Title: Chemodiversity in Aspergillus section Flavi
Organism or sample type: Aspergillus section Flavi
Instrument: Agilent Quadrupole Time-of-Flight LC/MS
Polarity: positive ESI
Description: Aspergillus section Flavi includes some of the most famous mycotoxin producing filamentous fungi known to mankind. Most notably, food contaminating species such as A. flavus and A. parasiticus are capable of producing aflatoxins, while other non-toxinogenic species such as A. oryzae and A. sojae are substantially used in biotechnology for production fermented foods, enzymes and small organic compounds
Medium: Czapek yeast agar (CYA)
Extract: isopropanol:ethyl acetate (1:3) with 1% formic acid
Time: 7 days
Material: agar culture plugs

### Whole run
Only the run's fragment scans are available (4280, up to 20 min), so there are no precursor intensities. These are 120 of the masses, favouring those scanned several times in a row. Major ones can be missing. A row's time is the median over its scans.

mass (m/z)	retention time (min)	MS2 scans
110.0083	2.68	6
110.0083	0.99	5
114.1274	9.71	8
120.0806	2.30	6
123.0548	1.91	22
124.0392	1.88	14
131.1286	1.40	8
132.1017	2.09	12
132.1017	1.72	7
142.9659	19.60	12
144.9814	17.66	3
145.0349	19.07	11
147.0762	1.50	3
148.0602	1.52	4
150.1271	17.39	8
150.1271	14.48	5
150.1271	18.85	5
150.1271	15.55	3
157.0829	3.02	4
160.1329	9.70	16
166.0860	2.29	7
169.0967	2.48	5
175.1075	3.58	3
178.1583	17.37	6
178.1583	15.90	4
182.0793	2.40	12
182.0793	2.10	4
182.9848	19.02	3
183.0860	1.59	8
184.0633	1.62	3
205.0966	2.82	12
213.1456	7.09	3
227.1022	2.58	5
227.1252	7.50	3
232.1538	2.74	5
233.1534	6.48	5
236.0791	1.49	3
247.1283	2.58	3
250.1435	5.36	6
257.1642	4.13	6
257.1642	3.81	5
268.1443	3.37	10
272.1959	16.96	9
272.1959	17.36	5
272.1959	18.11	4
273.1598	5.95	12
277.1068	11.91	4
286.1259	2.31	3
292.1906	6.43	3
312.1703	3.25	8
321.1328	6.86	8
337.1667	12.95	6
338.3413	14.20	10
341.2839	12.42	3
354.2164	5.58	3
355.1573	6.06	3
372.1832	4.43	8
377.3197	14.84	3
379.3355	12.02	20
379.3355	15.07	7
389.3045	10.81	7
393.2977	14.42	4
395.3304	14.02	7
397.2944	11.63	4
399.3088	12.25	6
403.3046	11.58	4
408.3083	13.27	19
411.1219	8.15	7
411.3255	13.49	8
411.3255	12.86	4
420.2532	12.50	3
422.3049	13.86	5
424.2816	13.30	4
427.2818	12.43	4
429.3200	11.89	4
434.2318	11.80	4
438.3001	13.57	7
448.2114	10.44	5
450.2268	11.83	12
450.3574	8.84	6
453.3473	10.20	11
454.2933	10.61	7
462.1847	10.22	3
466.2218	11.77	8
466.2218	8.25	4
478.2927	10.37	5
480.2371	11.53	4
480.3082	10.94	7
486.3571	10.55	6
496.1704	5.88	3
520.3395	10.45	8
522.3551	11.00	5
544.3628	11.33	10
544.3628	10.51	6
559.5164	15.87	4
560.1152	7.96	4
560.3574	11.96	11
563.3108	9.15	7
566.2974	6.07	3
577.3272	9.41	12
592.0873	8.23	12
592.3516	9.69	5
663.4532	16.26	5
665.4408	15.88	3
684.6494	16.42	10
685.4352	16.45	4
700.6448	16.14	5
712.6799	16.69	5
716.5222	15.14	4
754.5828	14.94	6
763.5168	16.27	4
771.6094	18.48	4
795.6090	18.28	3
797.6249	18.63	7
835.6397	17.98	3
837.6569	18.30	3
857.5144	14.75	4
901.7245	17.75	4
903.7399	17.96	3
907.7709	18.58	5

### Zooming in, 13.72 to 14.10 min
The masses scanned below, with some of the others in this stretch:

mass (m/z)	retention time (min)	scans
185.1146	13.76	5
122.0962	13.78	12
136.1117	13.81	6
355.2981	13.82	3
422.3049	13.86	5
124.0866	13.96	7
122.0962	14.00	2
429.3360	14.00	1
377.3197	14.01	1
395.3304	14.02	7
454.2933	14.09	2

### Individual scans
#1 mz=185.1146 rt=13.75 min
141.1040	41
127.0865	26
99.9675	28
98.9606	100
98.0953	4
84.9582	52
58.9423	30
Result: Reads as inorganic or metal-containing ion.

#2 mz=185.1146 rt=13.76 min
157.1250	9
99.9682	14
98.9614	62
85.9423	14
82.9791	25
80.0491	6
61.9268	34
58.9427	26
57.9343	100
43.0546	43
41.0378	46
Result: Reads as inorganic or metal-containing ion. This scan alone may not settle the call.

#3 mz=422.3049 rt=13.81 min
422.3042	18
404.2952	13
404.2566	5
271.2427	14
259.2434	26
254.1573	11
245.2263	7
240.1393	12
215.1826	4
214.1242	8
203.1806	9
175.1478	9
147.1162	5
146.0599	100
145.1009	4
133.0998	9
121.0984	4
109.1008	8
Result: Composition C28H40NO2+; not identified further. This scan alone may not settle the call.
Peak assignments:
422.3042 = C28H40NO2+ (precursor)
404.2952 = C28H38NO+ (H2O lost)
271.2427 = C20H31+
245.2263 = C18H29+
175.1478 = C13H19+
147.1162 = C11H15+
146.0599 = C9H8NO+
109.1008 = C8H13+

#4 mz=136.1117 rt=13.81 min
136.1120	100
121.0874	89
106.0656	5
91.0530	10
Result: Composition C9H14N+; not identified further. This scan alone may not settle the call.

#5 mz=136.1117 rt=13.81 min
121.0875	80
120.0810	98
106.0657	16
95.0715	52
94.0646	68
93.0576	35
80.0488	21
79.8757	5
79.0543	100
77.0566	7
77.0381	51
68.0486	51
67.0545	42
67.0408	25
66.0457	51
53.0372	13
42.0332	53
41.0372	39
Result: Composition C9H14N+; not identified further.
Peak assignments:
121.0875 = C8H11N+•
120.0810 = C8H10N+ (CH4 lost)
106.0657 = C7H8N+ (C2H6 lost)
94.0646 = C6H8N+ (C3H6 lost)
93.0576 = C6H7N+•
80.0488 = C5H6N+ (C4H8 lost)
79.0543 = C6H7+ (C3H7N lost)
77.0381 = C6H5+ (C3H9N lost)
68.0486 = C4H6N+ (C5H8 lost)
67.0545 = C5H7+ (C4H7N lost)
42.0332 = C2H4N+ (C7H10 lost)

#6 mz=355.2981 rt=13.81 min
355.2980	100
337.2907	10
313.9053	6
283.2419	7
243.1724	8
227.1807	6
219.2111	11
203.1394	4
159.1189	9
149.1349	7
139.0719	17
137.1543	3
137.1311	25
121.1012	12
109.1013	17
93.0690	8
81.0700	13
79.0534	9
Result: Low-mass fragments fit 121.1012 C9H13+, 109.1013 C8H13+, 93.0690 C7H9+, 81.0700 C6H9+, 79.0534 C6H7+. No confident formula. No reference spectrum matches.

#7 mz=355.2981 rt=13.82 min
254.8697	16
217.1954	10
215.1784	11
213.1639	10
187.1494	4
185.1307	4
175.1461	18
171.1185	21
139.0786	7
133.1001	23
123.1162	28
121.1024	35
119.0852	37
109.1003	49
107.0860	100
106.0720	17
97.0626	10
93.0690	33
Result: Ion formula probably C25H39O+. Likely class: Prenol lipids.
Peak assignments:
217.1954 = C16H25+
215.1784 = C16H23+
213.1639 = C16H21+
133.1001 = C10H13+
123.1162 = C9H15+
119.0852 = C9H11+
109.1003 = C8H13+
107.0860 = C8H11+
93.0690 = C7H9+

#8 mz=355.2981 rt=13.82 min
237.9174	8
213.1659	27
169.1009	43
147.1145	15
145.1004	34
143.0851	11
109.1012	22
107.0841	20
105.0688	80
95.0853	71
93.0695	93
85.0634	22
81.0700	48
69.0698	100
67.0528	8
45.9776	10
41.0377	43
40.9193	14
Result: Low-mass fragments fit 169.1009 C13H13+, 145.1004 C11H13+, 143.0851 C11H11+, 109.1012 C8H13+, 95.0853 C7H11+, 93.0695 C7H9+, 81.0700 C6H9+, 69.0698 C5H9+. No confident formula. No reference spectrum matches.

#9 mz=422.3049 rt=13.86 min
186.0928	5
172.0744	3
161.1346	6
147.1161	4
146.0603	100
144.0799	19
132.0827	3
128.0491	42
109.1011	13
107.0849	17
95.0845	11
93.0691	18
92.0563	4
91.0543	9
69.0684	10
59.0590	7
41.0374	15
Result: Ion formula probably C28H40NO2+.
Peak assignments:
147.1161 = C11H15+
146.0603 = C9H8NO+
144.0799 = C10H10N+
128.0491 = C9H6N+
109.1011 = C8H13+
107.0849 = C8H11+
95.0845 = C7H11+
93.0691 = C7H9+
91.0543 = C7H7+

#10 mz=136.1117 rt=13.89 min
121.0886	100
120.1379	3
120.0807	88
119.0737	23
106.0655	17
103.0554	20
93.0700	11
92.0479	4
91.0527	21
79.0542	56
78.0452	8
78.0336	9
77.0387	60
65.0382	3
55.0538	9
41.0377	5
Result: Composition C9H14N+; not identified further.
Peak assignments:
121.0886 = C8H11N+•
120.0807 = C8H10N+ (CH4 lost)
106.0655 = C7H8N+ (C2H6 lost)
93.0700 = C7H9+ (C2H5N lost)
79.0542 = C6H7+ (C3H7N lost)
78.0336 = C5H4N+ (C4H10 lost)
77.0387 = C6H5+ (C3H9N lost)
55.0538 = C4H7+ (C5H7N lost)
41.0377 = C3H5+ (C6H9N lost)

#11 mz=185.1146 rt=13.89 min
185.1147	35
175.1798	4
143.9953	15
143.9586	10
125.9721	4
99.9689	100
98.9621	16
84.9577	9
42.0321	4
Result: Reads as inorganic or metal-containing ion.

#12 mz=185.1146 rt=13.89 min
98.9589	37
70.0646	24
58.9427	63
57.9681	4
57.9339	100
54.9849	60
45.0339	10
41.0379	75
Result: Reads as inorganic or metal-containing ion. This scan alone may not settle the call.

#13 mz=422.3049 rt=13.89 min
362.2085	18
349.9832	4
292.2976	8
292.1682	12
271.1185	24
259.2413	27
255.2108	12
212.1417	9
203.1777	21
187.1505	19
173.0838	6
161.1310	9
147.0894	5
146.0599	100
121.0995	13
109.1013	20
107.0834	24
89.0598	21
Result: Composition C28H40NO2+; not identified further.
Ranked candidates for C28H39NO2 [M+H]+:
CC1CCC2(C)C(CCC3(C)C(C)C(=O)CCC32)C1(C)Cc1c[nH]c2cc(O)ccc12 (12%)
something else (88%)
Peak assignments:
292.1682 = C20H22NO+
259.2413 = C19H31+
255.2108 = C19H27+
146.0599 = C9H8NO+
109.1013 = C8H13+

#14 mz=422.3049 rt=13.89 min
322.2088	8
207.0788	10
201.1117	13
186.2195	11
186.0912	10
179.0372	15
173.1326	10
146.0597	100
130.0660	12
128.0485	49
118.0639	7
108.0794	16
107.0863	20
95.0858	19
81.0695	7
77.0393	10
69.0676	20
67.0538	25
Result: Ion formula probably C28H40NO2+.
Peak assignments:
186.0912 = C12H12NO+
173.1326 = C13H17+
146.0597 = C9H8NO+
128.0485 = C9H6N+
118.0639 = C8H8N+
107.0863 = C8H11+
95.0858 = C7H11+
81.0695 = C6H9+
77.0393 = C6H5+
67.0538 = C5H7+

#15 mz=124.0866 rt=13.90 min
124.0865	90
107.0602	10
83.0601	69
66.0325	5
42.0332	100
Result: Composition C6H10N3+; not identified further.
Peak assignments:
124.0865 = C6H10N3+ (precursor)
107.0602 = C6H7N2+ (NH3 lost)
83.0601 = C4H7N2+ (C2H3N lost)
42.0332 = C2H4N+ (C4H6N2 lost)

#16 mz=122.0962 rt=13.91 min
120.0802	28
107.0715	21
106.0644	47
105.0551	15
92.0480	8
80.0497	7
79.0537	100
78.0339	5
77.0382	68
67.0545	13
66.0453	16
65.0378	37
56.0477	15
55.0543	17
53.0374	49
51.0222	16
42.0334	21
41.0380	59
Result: Ion C8H12N+, likely [M+H]+ of C8H11N; structure open. Likely class: Pyridines and derivatives.
Ranked candidates for C8H11N [M+H]+:
2,4,6-Trimethylpyridine, Cc1cc(C)nc(C)c1 (28%)
2,3,6-trimethylpyridine, Cc1ccc(C)c(C)n1 (6%)
2,3,5-Trimethylpyridine, Cc1cnc(C)c(C)c1 (4%)
something else (62%)
Peak assignments:
106.0644 = C7H8N+ (CH4 lost)
80.0497 = C5H6N+ (C3H6 lost)
79.0537 = C6H7+ (C2H5N lost)
78.0339 = C5H4N+ (C3H8 lost)
77.0382 = C6H5+ (C2H7N lost)
67.0545 = C5H7+ (C3H5N lost)
65.0378 = C5H5+ (C3H7N lost)
55.0543 = C4H7+ (C4H5N lost)
51.0222 = C4H3+ (C4H9N lost)
42.0334 = C2H4N+ (C6H8 lost)
41.0380 = C3H5+ (C5H7N lost)

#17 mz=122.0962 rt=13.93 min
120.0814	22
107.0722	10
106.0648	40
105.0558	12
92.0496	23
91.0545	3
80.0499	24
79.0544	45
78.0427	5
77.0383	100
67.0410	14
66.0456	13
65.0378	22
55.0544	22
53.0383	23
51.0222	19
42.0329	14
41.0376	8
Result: Ion C8H12N+, likely [M+H]+ of C8H11N; structure open. Likely class: Pyridines and derivatives.
Ranked candidates for C8H11N [M+H]+:
2,4,6-Trimethylpyridine, Cc1cc(C)nc(C)c1 (28%)
2,3,6-trimethylpyridine, Cc1ccc(C)c(C)n1 (6%)
2,3,5-Trimethylpyridine, Cc1cnc(C)c(C)c1 (4%)
something else (62%)
Peak assignments:
106.0648 = C7H8N+ (CH4 lost)
92.0496 = C6H6N+ (C2H6 lost)
80.0499 = C5H6N+ (C3H6 lost)
79.0544 = C6H7+ (C2H5N lost)
77.0383 = C6H5+ (C2H7N lost)
65.0378 = C5H5+ (C3H7N lost)
55.0544 = C4H7+ (C4H5N lost)
53.0383 = C4H5+ (C4H7N lost)
51.0222 = C4H3+ (C4H9N lost)
42.0329 = C2H4N+ (C6H8 lost)
41.0376 = C3H5+ (C5H7N lost)

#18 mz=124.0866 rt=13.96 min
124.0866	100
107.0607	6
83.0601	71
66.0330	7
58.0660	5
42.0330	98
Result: Composition C6H10N3+; not identified further.
Peak assignments:
124.0866 = C6H10N3+ (precursor)
107.0607 = C6H7N2+ (NH3 lost)
83.0601 = C4H7N2+ (C2H3N lost)
66.0330 = C4H4N+ (C2H6N2 lost)
58.0660 = C3H8N+ (C3H2N2 lost)
42.0330 = C2H4N+ (C4H6N2 lost)

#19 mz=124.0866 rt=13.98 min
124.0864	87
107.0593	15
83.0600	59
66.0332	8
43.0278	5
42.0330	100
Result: Composition C6H10N3+; not identified further.
Peak assignments:
124.0864 = C6H10N3+ (precursor)
107.0593 = C6H7N2+ (NH3 lost)
83.0600 = C4H7N2+ (C2H3N lost)
66.0332 = C4H4N+ (C2H6N2 lost)
42.0330 = C2H4N+ (C4H6N2 lost)

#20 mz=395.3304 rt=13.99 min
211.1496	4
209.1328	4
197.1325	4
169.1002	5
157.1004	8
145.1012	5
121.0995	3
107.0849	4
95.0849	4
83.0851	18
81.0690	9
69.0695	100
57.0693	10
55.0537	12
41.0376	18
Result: Ion C28H43O+, likely [M+H]+ of C28H42O; structure open.
Peak assignments:
209.1328 = C16H17+
169.1002 = C13H13+
157.1004 = C12H13+
145.1012 = C11H13+
107.0849 = C8H11+
95.0849 = C7H11+
83.0851 = C6H11+
81.0690 = C6H9+
69.0695 = C5H9+
57.0693 = C4H9+
55.0537 = C4H7+
41.0376 = C3H5+

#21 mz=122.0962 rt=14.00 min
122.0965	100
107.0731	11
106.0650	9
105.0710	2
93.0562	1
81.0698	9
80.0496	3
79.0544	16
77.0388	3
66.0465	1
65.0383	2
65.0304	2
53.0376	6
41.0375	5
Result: Composition C8H12N+; not identified further. Likely class: Pyridines and derivatives.
Peak assignments:
122.0965 = C8H12N+ (precursor)
107.0731 = C7H9N+•
106.0650 = C7H8N+ (CH4 lost)
81.0698 = C6H9+ (C2H3N lost)
80.0496 = C5H6N+ (C3H6 lost)
79.0544 = C6H7+ (C2H5N lost)
77.0388 = C6H5+ (C2H7N lost)
65.0383 = C5H5+ (C3H7N lost)
53.0376 = C4H5+ (C4H7N lost)

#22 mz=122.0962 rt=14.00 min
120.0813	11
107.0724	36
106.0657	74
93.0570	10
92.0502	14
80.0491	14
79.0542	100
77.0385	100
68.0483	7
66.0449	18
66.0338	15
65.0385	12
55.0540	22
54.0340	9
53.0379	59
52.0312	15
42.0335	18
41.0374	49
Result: Composition C8H12N+; not identified further. Likely class: Pyridines and derivatives.
Peak assignments:
107.0724 = C7H9N+•
106.0657 = C7H8N+ (CH4 lost)
92.0502 = C6H6N+ (C2H6 lost)
80.0491 = C5H6N+ (C3H6 lost)
79.0542 = C6H7+ (C2H5N lost)
77.0385 = C6H5+ (C2H7N lost)
66.0338 = C4H4N+ (C4H8 lost)
65.0385 = C5H5+ (C3H7N lost)
55.0540 = C4H7+ (C4H5N lost)
54.0340 = C3H4N+ (C5H8 lost)
53.0379 = C4H5+ (C4H7N lost)
42.0335 = C2H4N+ (C6H8 lost)

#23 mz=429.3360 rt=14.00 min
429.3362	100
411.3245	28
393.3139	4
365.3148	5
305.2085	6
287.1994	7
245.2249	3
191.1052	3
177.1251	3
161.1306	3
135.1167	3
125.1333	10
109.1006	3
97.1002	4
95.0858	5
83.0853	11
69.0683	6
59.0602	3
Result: Composition C28H45O3+; not identified further.
Peak assignments:
429.3362 = C28H45O3+ (precursor)
411.3245 = C28H43O2+ (H2O lost)
393.3139 = C28H41O+ (2 H2O lost)
287.1994 = C19H27O2+
245.2249 = C18H29+
135.1167 = C10H15+
109.1006 = C8H13+
97.1002 = C7H13+
95.0858 = C7H11+
83.0853 = C6H11+

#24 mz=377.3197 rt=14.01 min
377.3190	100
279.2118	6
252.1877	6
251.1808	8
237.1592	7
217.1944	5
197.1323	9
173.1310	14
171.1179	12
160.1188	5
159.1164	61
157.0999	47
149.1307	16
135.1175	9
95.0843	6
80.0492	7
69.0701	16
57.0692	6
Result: Ion formula probably C28H41+. This scan alone may not settle the call.
Peak assignments:
377.3190 = C28H41+ (precursor)
252.1877 = C19H24+•
217.1944 = C16H25+
197.1323 = C15H17+
159.1164 = C12H15+
157.0999 = C12H13+
135.1175 = C10H15+
69.0701 = C5H9+
57.0692 = C4H9+

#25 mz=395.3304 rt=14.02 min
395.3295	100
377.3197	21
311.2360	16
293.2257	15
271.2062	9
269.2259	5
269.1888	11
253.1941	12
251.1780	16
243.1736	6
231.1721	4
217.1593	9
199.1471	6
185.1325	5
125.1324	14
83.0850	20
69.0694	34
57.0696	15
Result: Composition C28H43O+; not identified further. Likely class: Steroids and steroid derivatives.
Peak assignments:
395.3295 = C28H43O+ (precursor)
377.3197 = C28H41+ (H2O lost)
311.2360 = C22H31O+ (C6H12 lost)
293.2257 = C22H29+
271.2062 = C19H27O+
269.2259 = C20H29+
269.1888 = C19H25O+
253.1941 = C19H25+
251.1780 = C19H23+
243.1736 = C17H23O+
217.1593 = C15H21O+
199.1471 = C15H19+
185.1325 = C14H17+
125.1324 = C9H17+
83.0850 = C6H11+
69.0694 = C5H9+
57.0696 = C4H9+

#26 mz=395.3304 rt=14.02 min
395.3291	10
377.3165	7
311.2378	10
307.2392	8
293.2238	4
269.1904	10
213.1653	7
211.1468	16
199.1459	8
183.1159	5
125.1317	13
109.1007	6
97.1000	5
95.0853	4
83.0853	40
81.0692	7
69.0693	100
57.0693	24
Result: Composition C28H43O+; not identified further. Likely class: Steroids and steroid derivatives.
Peak assignments:
395.3291 = C28H43O+ (precursor)
311.2378 = C22H31O+ (C6H12 lost)
269.1904 = C19H25O+
211.1468 = C16H19+
183.1159 = C14H15+
125.1317 = C9H17+
109.1007 = C8H13+
95.0853 = C7H11+
83.0853 = C6H11+
81.0692 = C6H9+
69.0693 = C5H9+
57.0693 = C4H9+

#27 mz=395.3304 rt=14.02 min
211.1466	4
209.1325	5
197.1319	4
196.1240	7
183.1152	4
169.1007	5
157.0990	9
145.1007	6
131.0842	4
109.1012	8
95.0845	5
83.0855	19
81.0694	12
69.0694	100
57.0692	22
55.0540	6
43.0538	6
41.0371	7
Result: Ion C28H43O+, likely [M+H]+ of C28H42O; structure open.
Peak assignments:
209.1325 = C16H17+
169.1007 = C13H13+
145.1007 = C11H13+
109.1012 = C8H13+
95.0845 = C7H11+
83.0855 = C6H11+
81.0694 = C6H9+
69.0694 = C5H9+
57.0692 = C4H9+
55.0540 = C4H7+
43.0538 = C3H7+

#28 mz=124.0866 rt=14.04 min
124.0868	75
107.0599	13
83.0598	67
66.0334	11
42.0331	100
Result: Composition C6H10N3+; not identified further.
Peak assignments:
124.0868 = C6H10N3+ (precursor)
107.0599 = C6H7N2+ (NH3 lost)
83.0598 = C4H7N2+ (C2H3N lost)
66.0334 = C4H4N+ (C2H6N2 lost)
42.0331 = C2H4N+ (C4H6N2 lost)

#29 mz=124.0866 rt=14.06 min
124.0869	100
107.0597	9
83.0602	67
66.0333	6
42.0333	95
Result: Composition C6H10N3+; not identified further.
Peak assignments:
124.0869 = C6H10N3+ (precursor)
107.0597 = C6H7N2+ (NH3 lost)
83.0602 = C4H7N2+ (C2H3N lost)
66.0333 = C4H4N+ (C2H6N2 lost)
42.0333 = C2H4N+ (C4H6N2 lost)

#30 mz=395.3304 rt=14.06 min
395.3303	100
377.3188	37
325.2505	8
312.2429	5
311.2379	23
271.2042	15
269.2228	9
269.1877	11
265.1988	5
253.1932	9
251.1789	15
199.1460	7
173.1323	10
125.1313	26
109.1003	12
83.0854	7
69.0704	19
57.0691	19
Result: Composition C28H43O+; not identified further. Likely class: Steroids and steroid derivatives.
Ranked candidates:
CC(C)C(C)C=CC(C)C1CC=C2C3=C(CCC21C)C1(C)CCC(O)CC1=CC3 as [M+H]+ (24%)
Cerevisterol, CC(C)C(C)C=CC(C)C1CCC2C3=CC(O)C4(O)CC(O)CCC4(C)C3CCC21C as [M+H-2H2O]+ (5%)
Ergosta-4,6,8,22E-tetraen-11beta-OL, CC(C)C(C)C=CC(C)C1CCC2C3=C(C(O)CC21C)C1(C)CCCC=C1C=C3 as [M+H]+ (4%)
5,6-Epoxyergosterol, CC(C)C(C)C=CC(C)C1CCC2C3=CC4OC45CC(O)CCC5(C)C3CCC21C as [M+H-H2O]+ (3%)
something else (64%)
Peak assignments:
395.3303 = C28H43O+ (precursor)
377.3188 = C28H41+ (H2O lost)
325.2505 = C23H33O+ (C5H10 lost)
271.2042 = C19H27O+
251.1789 = C19H23+
173.1323 = C13H17+
125.1313 = C9H17+
109.1003 = C8H13+
83.0854 = C6H11+
69.0704 = C5H9+
57.0691 = C4H9+

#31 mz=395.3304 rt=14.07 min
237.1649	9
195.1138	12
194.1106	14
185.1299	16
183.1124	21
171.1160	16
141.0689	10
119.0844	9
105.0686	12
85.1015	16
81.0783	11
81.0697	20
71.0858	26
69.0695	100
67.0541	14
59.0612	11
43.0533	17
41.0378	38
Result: Ion formula probably C28H43O+.
Peak assignments:
171.1160 = C13H15+
141.0689 = C11H9+
119.0844 = C9H11+
85.1015 = C6H13+
81.0697 = C6H9+
71.0858 = C5H11+
69.0695 = C5H9+
67.0541 = C5H7+
43.0533 = C3H7+
41.0378 = C3H5+

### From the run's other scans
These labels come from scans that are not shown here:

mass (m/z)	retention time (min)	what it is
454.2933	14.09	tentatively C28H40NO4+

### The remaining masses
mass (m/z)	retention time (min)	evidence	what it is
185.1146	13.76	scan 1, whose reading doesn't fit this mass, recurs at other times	unlabelled (perhaps background, or a peak's tail)
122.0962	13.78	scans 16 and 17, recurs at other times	probably C8H11N [M+H]+ (perhaps background, or a peak's tail)
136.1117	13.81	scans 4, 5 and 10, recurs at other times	probably C9H14N+ (perhaps background, or a peak's tail)
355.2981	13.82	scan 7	tentatively C25H39O+
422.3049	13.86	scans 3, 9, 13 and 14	probably C28H40NO2+
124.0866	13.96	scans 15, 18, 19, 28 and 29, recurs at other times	C6H10N3+ (perhaps background, or a peak's tail)
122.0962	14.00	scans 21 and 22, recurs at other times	C8H12N+ (perhaps background, or a peak's tail)
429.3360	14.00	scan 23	C28H45O3+
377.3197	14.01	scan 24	tentatively C28H41+
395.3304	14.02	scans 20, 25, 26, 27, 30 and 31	probably C28H42O [M+H]+